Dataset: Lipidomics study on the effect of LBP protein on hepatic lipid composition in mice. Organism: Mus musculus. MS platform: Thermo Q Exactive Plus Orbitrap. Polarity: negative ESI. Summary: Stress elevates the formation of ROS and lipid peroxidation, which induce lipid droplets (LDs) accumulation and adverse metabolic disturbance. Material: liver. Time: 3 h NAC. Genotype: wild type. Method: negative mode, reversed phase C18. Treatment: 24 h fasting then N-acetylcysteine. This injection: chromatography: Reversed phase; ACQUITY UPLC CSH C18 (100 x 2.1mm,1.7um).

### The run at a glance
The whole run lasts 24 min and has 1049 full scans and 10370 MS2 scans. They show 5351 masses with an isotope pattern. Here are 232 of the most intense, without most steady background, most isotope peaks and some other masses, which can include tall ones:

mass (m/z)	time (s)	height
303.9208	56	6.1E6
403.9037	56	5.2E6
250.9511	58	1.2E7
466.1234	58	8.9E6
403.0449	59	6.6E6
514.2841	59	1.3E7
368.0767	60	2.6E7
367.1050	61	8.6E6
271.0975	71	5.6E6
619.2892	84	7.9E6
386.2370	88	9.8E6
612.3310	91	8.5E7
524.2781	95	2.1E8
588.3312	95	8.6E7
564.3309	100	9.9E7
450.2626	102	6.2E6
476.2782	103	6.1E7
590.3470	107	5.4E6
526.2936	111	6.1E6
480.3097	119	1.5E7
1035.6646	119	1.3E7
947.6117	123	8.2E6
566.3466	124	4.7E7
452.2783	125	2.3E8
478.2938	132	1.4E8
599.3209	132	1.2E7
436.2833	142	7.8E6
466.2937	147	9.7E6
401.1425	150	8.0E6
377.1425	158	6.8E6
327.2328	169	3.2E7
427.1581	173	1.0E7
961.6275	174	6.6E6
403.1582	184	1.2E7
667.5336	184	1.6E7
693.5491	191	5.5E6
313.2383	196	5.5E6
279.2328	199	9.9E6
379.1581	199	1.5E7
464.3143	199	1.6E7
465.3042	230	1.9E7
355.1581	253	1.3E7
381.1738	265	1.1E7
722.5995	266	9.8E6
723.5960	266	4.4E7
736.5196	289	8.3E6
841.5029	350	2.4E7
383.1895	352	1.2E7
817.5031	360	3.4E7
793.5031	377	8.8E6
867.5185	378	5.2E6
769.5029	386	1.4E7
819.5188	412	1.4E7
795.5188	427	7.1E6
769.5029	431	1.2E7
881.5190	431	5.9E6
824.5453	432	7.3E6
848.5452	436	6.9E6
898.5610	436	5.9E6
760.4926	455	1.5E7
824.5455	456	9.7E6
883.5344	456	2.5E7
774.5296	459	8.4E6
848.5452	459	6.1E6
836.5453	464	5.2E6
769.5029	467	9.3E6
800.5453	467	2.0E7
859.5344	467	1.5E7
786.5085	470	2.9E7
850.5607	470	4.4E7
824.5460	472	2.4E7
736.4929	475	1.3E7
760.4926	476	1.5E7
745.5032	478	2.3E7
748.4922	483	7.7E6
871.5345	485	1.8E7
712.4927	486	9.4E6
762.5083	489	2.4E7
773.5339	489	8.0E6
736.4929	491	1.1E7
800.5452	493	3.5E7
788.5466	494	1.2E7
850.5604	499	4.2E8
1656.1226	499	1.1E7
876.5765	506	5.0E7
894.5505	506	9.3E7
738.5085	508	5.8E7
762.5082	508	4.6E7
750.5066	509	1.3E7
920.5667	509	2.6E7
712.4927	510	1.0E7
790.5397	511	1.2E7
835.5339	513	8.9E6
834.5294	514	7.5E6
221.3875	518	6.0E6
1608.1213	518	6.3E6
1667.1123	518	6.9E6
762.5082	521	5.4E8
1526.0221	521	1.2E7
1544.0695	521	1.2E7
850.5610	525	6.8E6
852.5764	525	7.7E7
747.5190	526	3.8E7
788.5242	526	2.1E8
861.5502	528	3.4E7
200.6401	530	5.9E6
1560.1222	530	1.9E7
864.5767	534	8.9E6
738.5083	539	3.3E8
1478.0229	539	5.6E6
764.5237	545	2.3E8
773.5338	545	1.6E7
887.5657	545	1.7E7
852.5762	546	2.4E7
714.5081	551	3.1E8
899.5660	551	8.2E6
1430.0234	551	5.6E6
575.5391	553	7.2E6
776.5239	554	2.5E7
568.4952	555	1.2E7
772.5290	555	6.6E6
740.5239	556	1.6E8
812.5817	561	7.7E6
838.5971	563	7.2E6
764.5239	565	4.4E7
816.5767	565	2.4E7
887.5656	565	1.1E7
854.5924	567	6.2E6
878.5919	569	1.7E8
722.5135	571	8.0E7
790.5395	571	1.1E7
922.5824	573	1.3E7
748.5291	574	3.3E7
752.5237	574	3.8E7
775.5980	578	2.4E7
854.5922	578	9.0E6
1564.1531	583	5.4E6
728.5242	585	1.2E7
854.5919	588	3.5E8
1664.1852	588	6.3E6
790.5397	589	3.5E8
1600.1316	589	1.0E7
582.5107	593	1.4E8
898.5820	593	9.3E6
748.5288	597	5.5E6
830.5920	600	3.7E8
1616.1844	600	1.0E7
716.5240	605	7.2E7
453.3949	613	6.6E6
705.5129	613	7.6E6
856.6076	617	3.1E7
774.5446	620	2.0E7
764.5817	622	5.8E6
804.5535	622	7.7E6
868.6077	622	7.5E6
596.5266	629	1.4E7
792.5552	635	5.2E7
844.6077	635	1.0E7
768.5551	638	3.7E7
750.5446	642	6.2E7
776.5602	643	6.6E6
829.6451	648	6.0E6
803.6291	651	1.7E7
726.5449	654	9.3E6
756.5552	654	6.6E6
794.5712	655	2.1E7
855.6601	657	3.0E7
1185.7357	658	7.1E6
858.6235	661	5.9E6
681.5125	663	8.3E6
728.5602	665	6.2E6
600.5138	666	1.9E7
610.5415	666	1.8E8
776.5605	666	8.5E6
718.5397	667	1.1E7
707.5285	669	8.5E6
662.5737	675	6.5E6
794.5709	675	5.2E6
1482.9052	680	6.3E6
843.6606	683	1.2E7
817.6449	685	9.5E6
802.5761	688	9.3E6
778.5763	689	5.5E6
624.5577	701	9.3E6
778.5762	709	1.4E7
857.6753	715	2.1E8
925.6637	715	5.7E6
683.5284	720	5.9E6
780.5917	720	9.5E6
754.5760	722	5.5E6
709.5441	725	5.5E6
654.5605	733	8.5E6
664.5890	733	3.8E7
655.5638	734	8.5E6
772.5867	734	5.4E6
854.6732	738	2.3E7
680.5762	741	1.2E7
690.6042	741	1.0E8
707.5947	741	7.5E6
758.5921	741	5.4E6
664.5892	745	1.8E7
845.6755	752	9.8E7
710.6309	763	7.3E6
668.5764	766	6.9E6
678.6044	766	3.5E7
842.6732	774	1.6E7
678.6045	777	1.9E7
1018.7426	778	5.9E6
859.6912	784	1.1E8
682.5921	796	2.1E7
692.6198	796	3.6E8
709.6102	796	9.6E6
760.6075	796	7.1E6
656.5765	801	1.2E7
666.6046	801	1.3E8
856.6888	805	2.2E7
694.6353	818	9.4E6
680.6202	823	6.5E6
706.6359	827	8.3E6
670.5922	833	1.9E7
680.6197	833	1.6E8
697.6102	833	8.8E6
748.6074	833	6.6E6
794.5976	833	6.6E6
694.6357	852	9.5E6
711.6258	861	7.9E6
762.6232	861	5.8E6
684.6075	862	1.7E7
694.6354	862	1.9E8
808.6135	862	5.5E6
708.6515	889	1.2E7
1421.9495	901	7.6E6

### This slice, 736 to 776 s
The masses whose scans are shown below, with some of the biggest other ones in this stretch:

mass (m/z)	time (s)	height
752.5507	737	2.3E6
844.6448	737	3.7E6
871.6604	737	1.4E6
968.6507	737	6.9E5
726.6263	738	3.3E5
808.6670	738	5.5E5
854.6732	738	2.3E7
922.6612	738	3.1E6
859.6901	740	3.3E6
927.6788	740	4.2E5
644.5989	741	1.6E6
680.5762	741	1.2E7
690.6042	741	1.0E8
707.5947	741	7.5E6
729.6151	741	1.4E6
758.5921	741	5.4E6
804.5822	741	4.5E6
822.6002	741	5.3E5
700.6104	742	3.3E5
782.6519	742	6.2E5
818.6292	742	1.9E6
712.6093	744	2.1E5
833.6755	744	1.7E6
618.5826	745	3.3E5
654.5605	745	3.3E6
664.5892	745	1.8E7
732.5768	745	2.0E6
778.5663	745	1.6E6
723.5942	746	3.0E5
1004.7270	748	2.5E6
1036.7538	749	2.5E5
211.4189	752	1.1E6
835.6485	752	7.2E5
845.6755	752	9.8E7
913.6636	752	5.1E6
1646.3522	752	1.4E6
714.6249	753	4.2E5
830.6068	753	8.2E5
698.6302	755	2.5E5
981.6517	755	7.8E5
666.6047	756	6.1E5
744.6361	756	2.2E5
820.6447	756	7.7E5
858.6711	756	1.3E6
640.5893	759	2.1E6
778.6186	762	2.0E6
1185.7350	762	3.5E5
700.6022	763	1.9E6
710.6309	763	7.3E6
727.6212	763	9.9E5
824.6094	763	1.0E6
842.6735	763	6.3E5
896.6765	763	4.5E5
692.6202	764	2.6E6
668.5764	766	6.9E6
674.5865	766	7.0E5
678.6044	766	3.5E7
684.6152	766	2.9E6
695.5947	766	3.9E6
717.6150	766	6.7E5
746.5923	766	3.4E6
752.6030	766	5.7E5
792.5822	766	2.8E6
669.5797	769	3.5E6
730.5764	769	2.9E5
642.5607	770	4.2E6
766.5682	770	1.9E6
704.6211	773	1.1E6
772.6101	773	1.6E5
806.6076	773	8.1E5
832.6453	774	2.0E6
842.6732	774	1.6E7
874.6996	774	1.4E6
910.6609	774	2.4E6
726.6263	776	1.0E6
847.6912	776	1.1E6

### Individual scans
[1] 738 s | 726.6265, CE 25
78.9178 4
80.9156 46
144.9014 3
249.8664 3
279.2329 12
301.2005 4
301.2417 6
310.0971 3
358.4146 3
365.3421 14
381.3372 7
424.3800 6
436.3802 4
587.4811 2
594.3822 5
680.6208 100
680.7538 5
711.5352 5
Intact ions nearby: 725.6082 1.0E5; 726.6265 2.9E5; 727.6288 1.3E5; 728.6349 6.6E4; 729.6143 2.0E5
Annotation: The ion is C43H84NO7-. Estimated probability 0.99. Class: Sphingolipids.
Peak assignments:
  680.6208: C42H82NO5-
  424.3800: C26H50NO3-
  381.3372: C24H45O3-
  365.3421: C24H45O2-
  279.2329: C18H31O2-

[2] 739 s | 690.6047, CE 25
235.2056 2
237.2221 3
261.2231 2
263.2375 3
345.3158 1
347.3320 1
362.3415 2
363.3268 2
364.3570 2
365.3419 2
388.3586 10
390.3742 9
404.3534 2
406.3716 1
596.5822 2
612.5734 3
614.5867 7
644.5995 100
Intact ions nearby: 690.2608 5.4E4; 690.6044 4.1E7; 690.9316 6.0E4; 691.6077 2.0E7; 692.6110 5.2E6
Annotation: The ion is C43H80NO5-. Estimated probability 1.00.
Peak assignments:
  644.5995: C42H78NO3-
  614.5867: C41H76NO2-
  390.3742: C26H48NO-
  388.3586: C26H46NO-

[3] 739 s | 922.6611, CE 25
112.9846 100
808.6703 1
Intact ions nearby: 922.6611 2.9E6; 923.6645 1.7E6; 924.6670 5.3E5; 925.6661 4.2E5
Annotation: The ion is C50H93NNaO12-. Another ion of the same compound would help confirm this. Estimated probability 0.97.
Peak assignments:
  112.9846: C2H2NaO4-

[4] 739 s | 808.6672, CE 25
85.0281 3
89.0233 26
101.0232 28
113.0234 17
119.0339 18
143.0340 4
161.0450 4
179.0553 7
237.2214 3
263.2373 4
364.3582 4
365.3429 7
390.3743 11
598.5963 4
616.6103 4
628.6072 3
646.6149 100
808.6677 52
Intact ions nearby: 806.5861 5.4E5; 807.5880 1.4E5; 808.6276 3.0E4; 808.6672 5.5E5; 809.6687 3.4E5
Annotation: Likely the lipid HexCer 42:2;O2 (C48H91NO8, [M-H]-). This scan alone may not settle the call. Estimated probability 0.86.
Peak assignments:
  808.6677: precursor
  646.6149: C42H80NO3-
  390.3743: C26H48NO-
  365.3429: C24H45O2-
  364.3582: C24H46NO-
  263.2373: C18H31O-
  179.0553: C6H11O6-
  161.0450: C6H9O5-
  119.0339: C4H7O4-
  113.0234: C5H5O3-

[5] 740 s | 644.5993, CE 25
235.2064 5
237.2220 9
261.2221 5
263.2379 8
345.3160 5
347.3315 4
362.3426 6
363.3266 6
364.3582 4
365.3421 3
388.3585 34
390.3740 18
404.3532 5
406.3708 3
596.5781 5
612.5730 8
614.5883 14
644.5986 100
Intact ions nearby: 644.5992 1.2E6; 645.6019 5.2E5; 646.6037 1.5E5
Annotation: Appears at about the same time as scan 2, and the two masses fit one molecule, C42H79NO3, as [M+HCOO]- there and [M-H]- here. The ion is then C42H78NO3-.
Peak assignments:
  644.5986: precursor
  614.5883: C41H76NO2-
  612.5730: C41H74NO2-
  596.5781: C41H74NO-
  404.3532: C26H46NO2-
  390.3740: C26H48NO-
  388.3585: C26H46NO-
  365.3421: C24H45O2-
  364.3582: C24H46NO-
  363.3266: C24H43O2-
  362.3426: C24H44NO-
  347.3315: C24H43O-
  345.3160: C24H41O-
  263.2379: C18H31O-
  261.2221: C18H29O-
  237.2220: C16H29O-
  235.2064: C16H27O-

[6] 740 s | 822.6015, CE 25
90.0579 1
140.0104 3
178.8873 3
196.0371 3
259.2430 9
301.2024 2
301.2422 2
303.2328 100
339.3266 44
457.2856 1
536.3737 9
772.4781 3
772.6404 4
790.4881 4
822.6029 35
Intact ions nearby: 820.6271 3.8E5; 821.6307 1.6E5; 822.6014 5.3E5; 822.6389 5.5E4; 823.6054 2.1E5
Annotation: Lipid: PE 20:4_22:0 (C47H86NO8P, [M-H]-).
Peak assignments:
  822.6029: precursor
  339.3266: C22H43O2-
  303.2328: C20H31O2-
  259.2430: C19H31-

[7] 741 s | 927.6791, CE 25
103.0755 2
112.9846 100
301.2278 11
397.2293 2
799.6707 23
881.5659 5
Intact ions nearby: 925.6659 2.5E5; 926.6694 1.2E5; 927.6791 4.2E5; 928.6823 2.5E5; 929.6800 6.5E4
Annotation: Best ion formula, uncertain: C49H97N2NaO10P-. Another ion of the same compound would help confirm this. Estimated probability 0.64.
Peak assignments:
  799.6707: C46H92N2O6P-
  112.9846: C2H2NaO4-

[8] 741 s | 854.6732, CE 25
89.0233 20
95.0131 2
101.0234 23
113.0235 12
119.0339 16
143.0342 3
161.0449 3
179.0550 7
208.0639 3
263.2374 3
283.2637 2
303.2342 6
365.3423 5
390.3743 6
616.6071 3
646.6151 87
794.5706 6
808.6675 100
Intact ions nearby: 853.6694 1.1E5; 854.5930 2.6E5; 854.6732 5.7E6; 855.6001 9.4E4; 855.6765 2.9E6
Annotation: Comes out with scan 4, and the two masses fit one molecule, C48H91NO8, as [M-H]- there and [M+HCOO]- here. That would make the ion C49H92NO10-.
Peak assignments:
  808.6675: C48H90NO8-
  646.6151: C42H80NO3-
  390.3743: C26H48NO-
  365.3423: C24H45O2-
  113.0235: C5H5O3-
  101.0234: C4H5O3-

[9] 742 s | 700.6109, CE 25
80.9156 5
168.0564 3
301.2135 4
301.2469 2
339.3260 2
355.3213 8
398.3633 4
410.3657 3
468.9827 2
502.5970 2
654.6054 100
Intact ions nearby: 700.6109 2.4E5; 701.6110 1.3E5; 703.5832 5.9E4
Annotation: The ion is C41H82NO7-. Estimated probability 1.00. Class: Sphingolipids.
Peak assignments:
  654.6054: C40H80NO5-
  398.3633: C24H48NO3-
  355.3213: C22H43O3-

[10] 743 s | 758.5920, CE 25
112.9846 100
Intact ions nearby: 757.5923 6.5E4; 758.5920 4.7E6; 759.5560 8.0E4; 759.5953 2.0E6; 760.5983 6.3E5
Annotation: Comes out with scan 2, and together they fit one molecule, C42H79NO3, as [M+HCOO]- there and [M+HCOO+HCOONa]- here. Without that clue: A weak lead: Cer 42:3;O2, C42H79NO3, [M+CF3COO]-. Another ion of the same compound would help confirm this. Estimated probability 0.52.
Peak assignments:
  112.9846: C2F3O2-

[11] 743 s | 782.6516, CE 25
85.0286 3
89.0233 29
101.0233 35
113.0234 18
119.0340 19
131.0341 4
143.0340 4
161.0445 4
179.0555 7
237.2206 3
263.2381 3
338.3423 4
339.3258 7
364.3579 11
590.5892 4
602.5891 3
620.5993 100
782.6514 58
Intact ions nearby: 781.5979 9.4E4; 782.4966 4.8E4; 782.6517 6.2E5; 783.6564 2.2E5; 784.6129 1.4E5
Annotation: [M-H]- of HexCer 40:1;O2, C46H89NO8. Estimated probability 0.97.
Peak assignments:
  782.6514: precursor
  620.5993: C40H78NO3-
  364.3579: C24H46NO-
  339.3258: C22H43O2-
  179.0555: C6H11O6-
  161.0445: C6H9O5-
  143.0340: C6H7O4-
  119.0340: C4H7O4-
  113.0234: C5H5O3-

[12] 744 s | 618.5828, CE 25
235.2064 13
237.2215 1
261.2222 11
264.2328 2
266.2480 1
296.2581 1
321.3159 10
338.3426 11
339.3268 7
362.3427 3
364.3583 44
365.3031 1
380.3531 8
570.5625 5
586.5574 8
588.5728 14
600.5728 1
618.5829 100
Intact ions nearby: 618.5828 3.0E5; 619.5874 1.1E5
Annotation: The ion is C40H76NO3-. Estimated probability 1.00.
Peak assignments:
  618.5829: precursor
  588.5728: C39H74NO2-
  586.5574: C39H72NO2-
  570.5625: C39H72NO-
  380.3531: C24H46NO2-
  364.3583: C24H46NO-
  362.3427: C24H44NO-
  339.3268: C22H43O2-
  338.3426: C22H44NO-
  321.3159: C22H41O-
  264.2328: C17H30NO-
  261.2222: C18H29O-
  235.2064: C16H27O-

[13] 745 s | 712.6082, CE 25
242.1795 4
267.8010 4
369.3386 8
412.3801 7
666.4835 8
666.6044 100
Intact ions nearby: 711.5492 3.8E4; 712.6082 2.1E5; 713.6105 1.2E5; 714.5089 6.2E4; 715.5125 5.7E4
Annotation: The ion is C42H82NO7-. Estimated probability 1.00. Class: Sphingolipids.
Peak assignments:
  666.6044: C41H80NO5-
  412.3801: C25H50NO3-

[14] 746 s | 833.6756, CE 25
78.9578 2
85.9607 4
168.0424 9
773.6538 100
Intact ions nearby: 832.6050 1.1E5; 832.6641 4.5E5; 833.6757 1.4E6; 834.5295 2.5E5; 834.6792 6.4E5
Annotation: [M+HCOO]- of SM 40:0;O2, C45H93N2O6P. Estimated probability 0.98.
Peak assignments:
  773.6538: C44H90N2O6P-
  168.0424: C4H11NO4P-

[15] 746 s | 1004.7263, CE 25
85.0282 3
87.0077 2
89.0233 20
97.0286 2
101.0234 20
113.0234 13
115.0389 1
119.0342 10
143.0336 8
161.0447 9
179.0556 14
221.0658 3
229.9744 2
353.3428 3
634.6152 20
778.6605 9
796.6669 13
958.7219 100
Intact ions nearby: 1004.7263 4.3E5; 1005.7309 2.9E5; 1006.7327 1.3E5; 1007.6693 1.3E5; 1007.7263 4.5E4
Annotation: The ion is C54H102NO15-. Estimated probability 0.98.
Peak assignments:
  958.7219: C53H100NO13-
  796.6669: C47H90NO8-
  634.6152: C41H80NO3-
  179.0556: C6H11O6-
  161.0447: C6H9O5-
  119.0342: C4H7O4-
  113.0234: C5H5O3-
  101.0234: C4H5O3-

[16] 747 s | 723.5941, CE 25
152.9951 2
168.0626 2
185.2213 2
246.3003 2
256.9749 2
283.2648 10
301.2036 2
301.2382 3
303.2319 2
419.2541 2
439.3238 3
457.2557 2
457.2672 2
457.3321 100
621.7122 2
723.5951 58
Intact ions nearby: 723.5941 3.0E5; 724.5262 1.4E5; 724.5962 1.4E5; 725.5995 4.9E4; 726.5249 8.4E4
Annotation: Best ion formula, uncertain: C47H79O5-. Estimated probability 0.78.
Peak assignments:
  723.5951: precursor
  457.3321: C29H45O4-
  283.2648: C18H35O2-

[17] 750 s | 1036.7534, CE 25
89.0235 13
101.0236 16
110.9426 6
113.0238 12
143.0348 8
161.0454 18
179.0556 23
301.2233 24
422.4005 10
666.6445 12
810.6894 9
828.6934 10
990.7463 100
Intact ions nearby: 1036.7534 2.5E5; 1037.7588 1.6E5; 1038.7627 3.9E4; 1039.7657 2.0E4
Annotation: Best ion formula, uncertain: C55H106NO16-. Estimated probability 0.71.
Peak assignments:
  990.7463: C54H104NO14-
  828.6934: C48H94NO9-
  422.4005: C27H52NO2-
  179.0556: C6H11O6-
  161.0454: C6H9O5-
  143.0348: C6H7O4-
  113.0238: C5H5O3-
  101.0236: C4H5O3-
  89.0235: C3H5O3-

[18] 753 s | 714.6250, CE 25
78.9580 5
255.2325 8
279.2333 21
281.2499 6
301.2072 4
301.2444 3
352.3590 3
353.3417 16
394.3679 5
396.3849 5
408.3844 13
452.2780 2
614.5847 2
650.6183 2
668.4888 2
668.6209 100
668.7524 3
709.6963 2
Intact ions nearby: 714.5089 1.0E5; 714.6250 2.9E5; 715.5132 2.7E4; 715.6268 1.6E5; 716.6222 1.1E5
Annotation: The ion is C42H84NO7-. Estimated probability 0.98. Class: Sphingolipids.
Peak assignments:
  668.6209: C41H82NO5-
  408.3844: C26H50NO2-
  396.3849: C25H50NO2-
  394.3679: C25H48NO2-
  353.3417: C23H45O2-
  279.2333: C18H31O2-
  255.2325: C16H31O2-

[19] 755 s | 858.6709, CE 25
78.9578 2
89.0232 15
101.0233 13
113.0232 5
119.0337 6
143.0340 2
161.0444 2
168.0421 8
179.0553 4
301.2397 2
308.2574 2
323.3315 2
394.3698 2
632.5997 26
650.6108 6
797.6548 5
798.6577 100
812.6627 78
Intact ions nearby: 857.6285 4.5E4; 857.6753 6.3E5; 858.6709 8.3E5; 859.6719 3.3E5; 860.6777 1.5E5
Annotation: Best ion formula, uncertain: C48H92NO11-. Another ion of the same compound would help confirm this. Estimated probability 0.62.
Peak assignments:
  812.6627: C47H90NO9-
  632.5997: C41H78NO3-
  179.0553: C6H11O6-

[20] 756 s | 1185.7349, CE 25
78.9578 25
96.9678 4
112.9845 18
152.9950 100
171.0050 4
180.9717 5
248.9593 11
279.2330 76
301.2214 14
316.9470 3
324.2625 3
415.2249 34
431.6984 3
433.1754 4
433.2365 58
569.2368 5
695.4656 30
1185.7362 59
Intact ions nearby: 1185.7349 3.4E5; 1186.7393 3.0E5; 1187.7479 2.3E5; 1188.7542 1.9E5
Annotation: Likely formula C63H112O16P2 ([M-H]-, ion C63H111O16P2-). Estimated probability 0.73. Class: Glycerophospholipids.
Structure candidates for C63H112O16P2 [M-H]-, most likely first:
  CCCCCC=CCC=CCCCCCCCC(=O)OCC(O)COP(=O)(O)OCC(O)COP(=O)(O)OCC(COC(=O)CCCCCCCC=CCC=CCCCCC)OC(=O)CCCCCCCC=CCC=CCCCCC (0.43)
  1,2,2'-trilinoleoyl-,1'-monolysocardiolipin, CCCCCC=CCC=CCCCCCCCC(=O)OCC(COP(=O)(O)OCC(O)COP(=O)(O)OCC(CO)OC(=O)CCCCCCCC=CCC=CCCCCC)OC(=O)CCCCCCCC=CCC=CCCCCC (0.15)
  other (0.42)
Peak assignments:
  1185.7362: precursor
  695.4656: C39H68O8P-
  433.2365: C21H38O7P-
  433.1754: C16H35O9P2-
  415.2249: C21H36O6P-
  279.2330: C18H31O2-
  152.9950: C3H6O5P-

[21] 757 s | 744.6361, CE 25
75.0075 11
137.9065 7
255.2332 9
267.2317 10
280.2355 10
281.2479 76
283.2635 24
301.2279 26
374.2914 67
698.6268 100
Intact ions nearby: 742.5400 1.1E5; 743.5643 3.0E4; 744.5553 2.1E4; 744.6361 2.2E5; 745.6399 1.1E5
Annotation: Best ion formula, uncertain: C43H86NO8-. Estimated probability 0.55.
Peak assignments:
  374.2914: C20H40NO5-
  283.2635: C18H35O2-
  281.2479: C18H33O2-
  255.2332: C16H31O2-

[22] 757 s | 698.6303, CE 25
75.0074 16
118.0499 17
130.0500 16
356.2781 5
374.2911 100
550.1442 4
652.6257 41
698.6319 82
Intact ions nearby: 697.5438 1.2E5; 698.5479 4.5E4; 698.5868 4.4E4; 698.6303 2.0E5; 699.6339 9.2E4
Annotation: Formula candidates: C42H84NO6-, score 0.90. Under C42H84NO6-: fragments: 652.6257 C41H82NO4-, 374.2911 C20H40NO5-, 130.0500 C5H8NO3-, 118.0499 C4H8NO3-. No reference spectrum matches.

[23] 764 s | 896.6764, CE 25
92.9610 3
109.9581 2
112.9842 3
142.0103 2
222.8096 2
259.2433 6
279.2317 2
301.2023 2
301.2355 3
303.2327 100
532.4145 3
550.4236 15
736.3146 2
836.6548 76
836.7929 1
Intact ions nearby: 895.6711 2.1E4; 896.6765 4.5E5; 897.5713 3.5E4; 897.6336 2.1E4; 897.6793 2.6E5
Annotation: Likely the lipid PC O-42:4 (C50H94NO7P, [M+HCOO]-). Estimated probability 0.71.
Peak assignments:
  836.6548: C49H91NO7P-
  550.4236: C29H61NO6P-
  303.2327: C20H31O2-
  259.2433: C19H31-

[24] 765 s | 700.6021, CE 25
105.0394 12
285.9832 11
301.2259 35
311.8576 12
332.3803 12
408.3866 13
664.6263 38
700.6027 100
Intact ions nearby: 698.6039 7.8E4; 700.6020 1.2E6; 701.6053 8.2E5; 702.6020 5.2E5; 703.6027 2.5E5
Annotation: A weak lead: Cer 42:1;O3, C42H83NO4, [M+Cl]-. Another ion of the same compound would help confirm this. Estimated probability 0.57.
Peak assignments:
  700.6027: precursor
  664.6263: C42H82NO4-

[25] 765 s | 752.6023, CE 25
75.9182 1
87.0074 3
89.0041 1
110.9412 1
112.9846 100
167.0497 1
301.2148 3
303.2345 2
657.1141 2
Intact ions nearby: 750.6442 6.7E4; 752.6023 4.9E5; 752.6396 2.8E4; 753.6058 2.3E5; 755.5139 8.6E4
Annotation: Best ion formula, uncertain: C42H83NNaO8-. Another ion of the same compound would help confirm this. Estimated probability 0.60.
Peak assignments:
  112.9846: C2H2NaO4-

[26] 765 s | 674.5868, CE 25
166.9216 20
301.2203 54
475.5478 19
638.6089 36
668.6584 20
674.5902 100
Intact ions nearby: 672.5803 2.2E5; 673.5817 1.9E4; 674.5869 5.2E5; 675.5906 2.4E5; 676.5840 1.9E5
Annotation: Likely inorganic or metal-containing ion. Estimated probability 0.65.

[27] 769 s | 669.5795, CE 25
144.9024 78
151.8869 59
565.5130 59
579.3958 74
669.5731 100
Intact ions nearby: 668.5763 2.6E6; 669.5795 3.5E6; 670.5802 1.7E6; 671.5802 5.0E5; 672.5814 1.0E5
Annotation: Likely inorganic or metal-containing ion. Estimated probability 0.65.

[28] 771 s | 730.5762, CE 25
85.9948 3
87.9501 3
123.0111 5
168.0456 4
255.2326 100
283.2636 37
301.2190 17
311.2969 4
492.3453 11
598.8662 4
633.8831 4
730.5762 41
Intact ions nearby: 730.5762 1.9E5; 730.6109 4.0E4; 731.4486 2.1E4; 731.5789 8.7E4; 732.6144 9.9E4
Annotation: Likely formula C41H82NO7P ([M-H]-, ion C41H81NO7P-). Estimated probability 0.90.
Peak assignments:
  730.5762: precursor
  492.3453: C25H51NO6P-
  283.2636: C18H35O2-
  255.2326: C16H31O2-

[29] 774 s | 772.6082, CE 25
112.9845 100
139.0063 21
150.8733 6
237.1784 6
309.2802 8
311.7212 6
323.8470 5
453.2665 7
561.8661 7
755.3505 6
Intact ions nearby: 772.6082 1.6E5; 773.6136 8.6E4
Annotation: Best ion formula, uncertain: C45H83NNaO7-. Another ion of the same compound would help confirm this.

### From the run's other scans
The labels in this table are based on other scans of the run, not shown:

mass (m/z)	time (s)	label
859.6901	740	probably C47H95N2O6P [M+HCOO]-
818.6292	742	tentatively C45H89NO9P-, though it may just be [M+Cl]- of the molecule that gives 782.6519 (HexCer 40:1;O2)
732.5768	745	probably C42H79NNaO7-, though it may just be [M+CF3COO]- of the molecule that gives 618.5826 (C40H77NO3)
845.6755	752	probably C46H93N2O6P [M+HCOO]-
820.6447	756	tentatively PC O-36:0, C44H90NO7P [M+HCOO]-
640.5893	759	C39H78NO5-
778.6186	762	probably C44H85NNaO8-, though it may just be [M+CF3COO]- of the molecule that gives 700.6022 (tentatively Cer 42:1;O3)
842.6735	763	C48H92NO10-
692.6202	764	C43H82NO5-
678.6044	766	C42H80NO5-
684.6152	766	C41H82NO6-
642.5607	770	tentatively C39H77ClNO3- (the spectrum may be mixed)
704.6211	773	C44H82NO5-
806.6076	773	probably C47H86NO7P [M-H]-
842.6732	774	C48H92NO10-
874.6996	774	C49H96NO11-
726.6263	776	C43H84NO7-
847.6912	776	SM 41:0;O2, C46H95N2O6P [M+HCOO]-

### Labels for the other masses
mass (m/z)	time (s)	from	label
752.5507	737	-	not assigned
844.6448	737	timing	probably [M+Cl]- of the molecule that gives 808.6670 (likely HexCer 42:2;O2)
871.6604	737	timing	probably [M+NO3]- of the molecule that gives 808.6670 (likely HexCer 42:2;O2)
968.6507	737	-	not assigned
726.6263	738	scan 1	C43H84NO7-
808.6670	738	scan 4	likely HexCer 42:2;O2, C48H91NO8 [M-H]-
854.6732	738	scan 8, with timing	probably [M+HCOO]- of the molecule that gives 808.6670 (likely HexCer 42:2;O2)
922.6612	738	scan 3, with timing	probably C50H93NNaO12-, though it may just be [M+CF3COO]- of the molecule that gives 808.6670 (likely HexCer 42:2;O2)
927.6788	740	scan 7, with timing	probably [M+HCOO+HCOONa]- of the molecule that gives 859.6901 (C47H95N2O6P)
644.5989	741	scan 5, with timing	probably [M-H]- of the molecule that gives 758.5921 (tentatively Cer 42:3;O2)
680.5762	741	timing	probably [M+Cl]- of the molecule that gives 758.5921 (tentatively Cer 42:3;O2)
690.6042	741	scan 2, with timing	probably [M+HCOO]- of the molecule that gives 758.5921 (tentatively Cer 42:3;O2)
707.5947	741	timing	probably [M+NO3]- of the molecule that gives 758.5921 (tentatively Cer 42:3;O2)
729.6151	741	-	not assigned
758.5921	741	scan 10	tentatively Cer 42:3;O2, C42H79NO3 [M+CF3COO]-
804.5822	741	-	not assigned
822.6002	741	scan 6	PE 20:4_22:0, C47H86NO8P [M-H]-
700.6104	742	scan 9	C41H82NO7-
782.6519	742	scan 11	HexCer 40:1;O2, C46H89NO8 [M-H]-
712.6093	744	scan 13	C42H82NO7-
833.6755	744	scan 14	SM 40:0;O2, C45H93N2O6P [M+HCOO]-
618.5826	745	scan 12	C40H76NO3-, which with 664.5892 and 654.5605 fits [M-H]- of C40H77NO3
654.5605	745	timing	probably [M+Cl]- of the molecule that gives 618.5826 (C40H77NO3)
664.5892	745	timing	probably [M+HCOO]- of the molecule that gives 618.5826 (C40H77NO3)
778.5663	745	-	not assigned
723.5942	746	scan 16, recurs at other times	tentatively C47H79O5- (perhaps background, or a peak's tail)
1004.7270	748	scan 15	C54H102NO15-
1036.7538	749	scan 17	tentatively C55H106NO16-
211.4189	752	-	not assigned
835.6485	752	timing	probably [M+Cl]- of the molecule that gives 845.6755 (C46H93N2O6P)
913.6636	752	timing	probably [M+HCOO+HCOONa]- of the molecule that gives 845.6755 (C46H93N2O6P)
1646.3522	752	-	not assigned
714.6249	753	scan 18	C42H84NO7-
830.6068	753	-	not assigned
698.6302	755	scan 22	not assigned
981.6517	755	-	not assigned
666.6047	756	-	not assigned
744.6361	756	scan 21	tentatively C43H86NO8-
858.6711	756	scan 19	tentatively C48H92NO11-
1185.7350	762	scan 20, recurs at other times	probably C63H112O16P2 [M-H]- (perhaps background, or a peak's tail)
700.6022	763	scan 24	tentatively Cer 42:1;O3, C42H83NO4 [M+Cl]-
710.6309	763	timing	probably [M+HCOO]- of the molecule that gives 700.6022 (tentatively Cer 42:1;O3)
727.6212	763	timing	probably [M+NO3]- of the molecule that gives 700.6022 (tentatively Cer 42:1;O3)
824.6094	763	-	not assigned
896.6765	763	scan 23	likely PC O-42:4, C50H94NO7P [M+HCOO]-
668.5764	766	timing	probably [M+Cl]- of the molecule that gives 678.6044 (C41H79NO3)
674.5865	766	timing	probably [M+Cl]- of the molecule that gives 684.6152 (C40H81NO4)
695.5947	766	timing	probably [M+NO3]- of the molecule that gives 678.6044 (C41H79NO3)
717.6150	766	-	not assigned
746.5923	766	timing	probably [M+HCOO+HCOONa]- of the molecule that gives 678.6044 (C41H79NO3)
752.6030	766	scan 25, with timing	probably [M+HCOO+HCOONa]- of the molecule that gives 684.6152 (C40H81NO4)
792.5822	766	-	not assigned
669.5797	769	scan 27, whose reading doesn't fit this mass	not assigned
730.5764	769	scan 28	probably C41H82NO7P [M-H]-
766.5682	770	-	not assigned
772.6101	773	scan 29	tentatively C45H83NNaO7-
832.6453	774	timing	probably [M+Cl]- of the molecule that gives 842.6732 (C47H91NO8)
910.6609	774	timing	probably [M+HCOO+HCOONa]- of the molecule that gives 842.6732 (C47H91NO8)

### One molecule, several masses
- At 738 s, 4 masses probably come from one molecule, likely HexCer 42:2;O2 (C48H91NO8): 808.6670 [M-H]-, 854.6732 [M+HCOO]-, 844.6448 [M+Cl]- and 871.6604 [M+NO3]-.
- At 740 s, 2 masses probably come from one molecule, C47H95N2O6P: 859.6901 [M+HCOO]- and 927.6788 [M+HCOO+HCOONa]-.
- At 741 s, 5 masses probably come from one molecule, tentatively Cer 42:3;O2 (C42H79NO3): 758.5921 [M+CF3COO]-, 644.5989 [M-H]-, 690.6042 [M+HCOO]-, 680.5762 [M+Cl]- and 707.5947 [M+NO3]-.
- At 745 s, 3 masses probably come from one molecule, C40H77NO3: 618.5826 [M-H]-, 664.5892 [M+HCOO]- and 654.5605 [M+Cl]-.
- At 752 s, 3 masses probably come from one molecule, C46H93N2O6P: 845.6755 [M+HCOO]-, 835.6485 [M+Cl]- and 913.6636 [M+HCOO+HCOONa]-.
- At 763 s, 3 masses probably come from one molecule, tentatively Cer 42:1;O3 (C42H83NO4): 700.6022 [M+Cl]-, 710.6309 [M+HCOO]- and 727.6212 [M+NO3]-.
- At 766 s, 4 masses probably come from one molecule, C41H79NO3: 678.6044 [M+HCOO]-, 668.5764 [M+Cl]-, 695.5947 [M+NO3]- and 746.5923 [M+HCOO+HCOONa]-.
- At 766 s, 3 masses probably come from one molecule, C40H81NO4: 684.6152 [M+HCOO]-, 674.5865 [M+Cl]- and 752.6030 [M+HCOO+HCOONa]-.
- At 774 s, 3 masses probably come from one molecule, C47H91NO8: 842.6732 [M+HCOO]-, 832.6453 [M+Cl]- and 910.6609 [M+HCOO+HCOONa]-.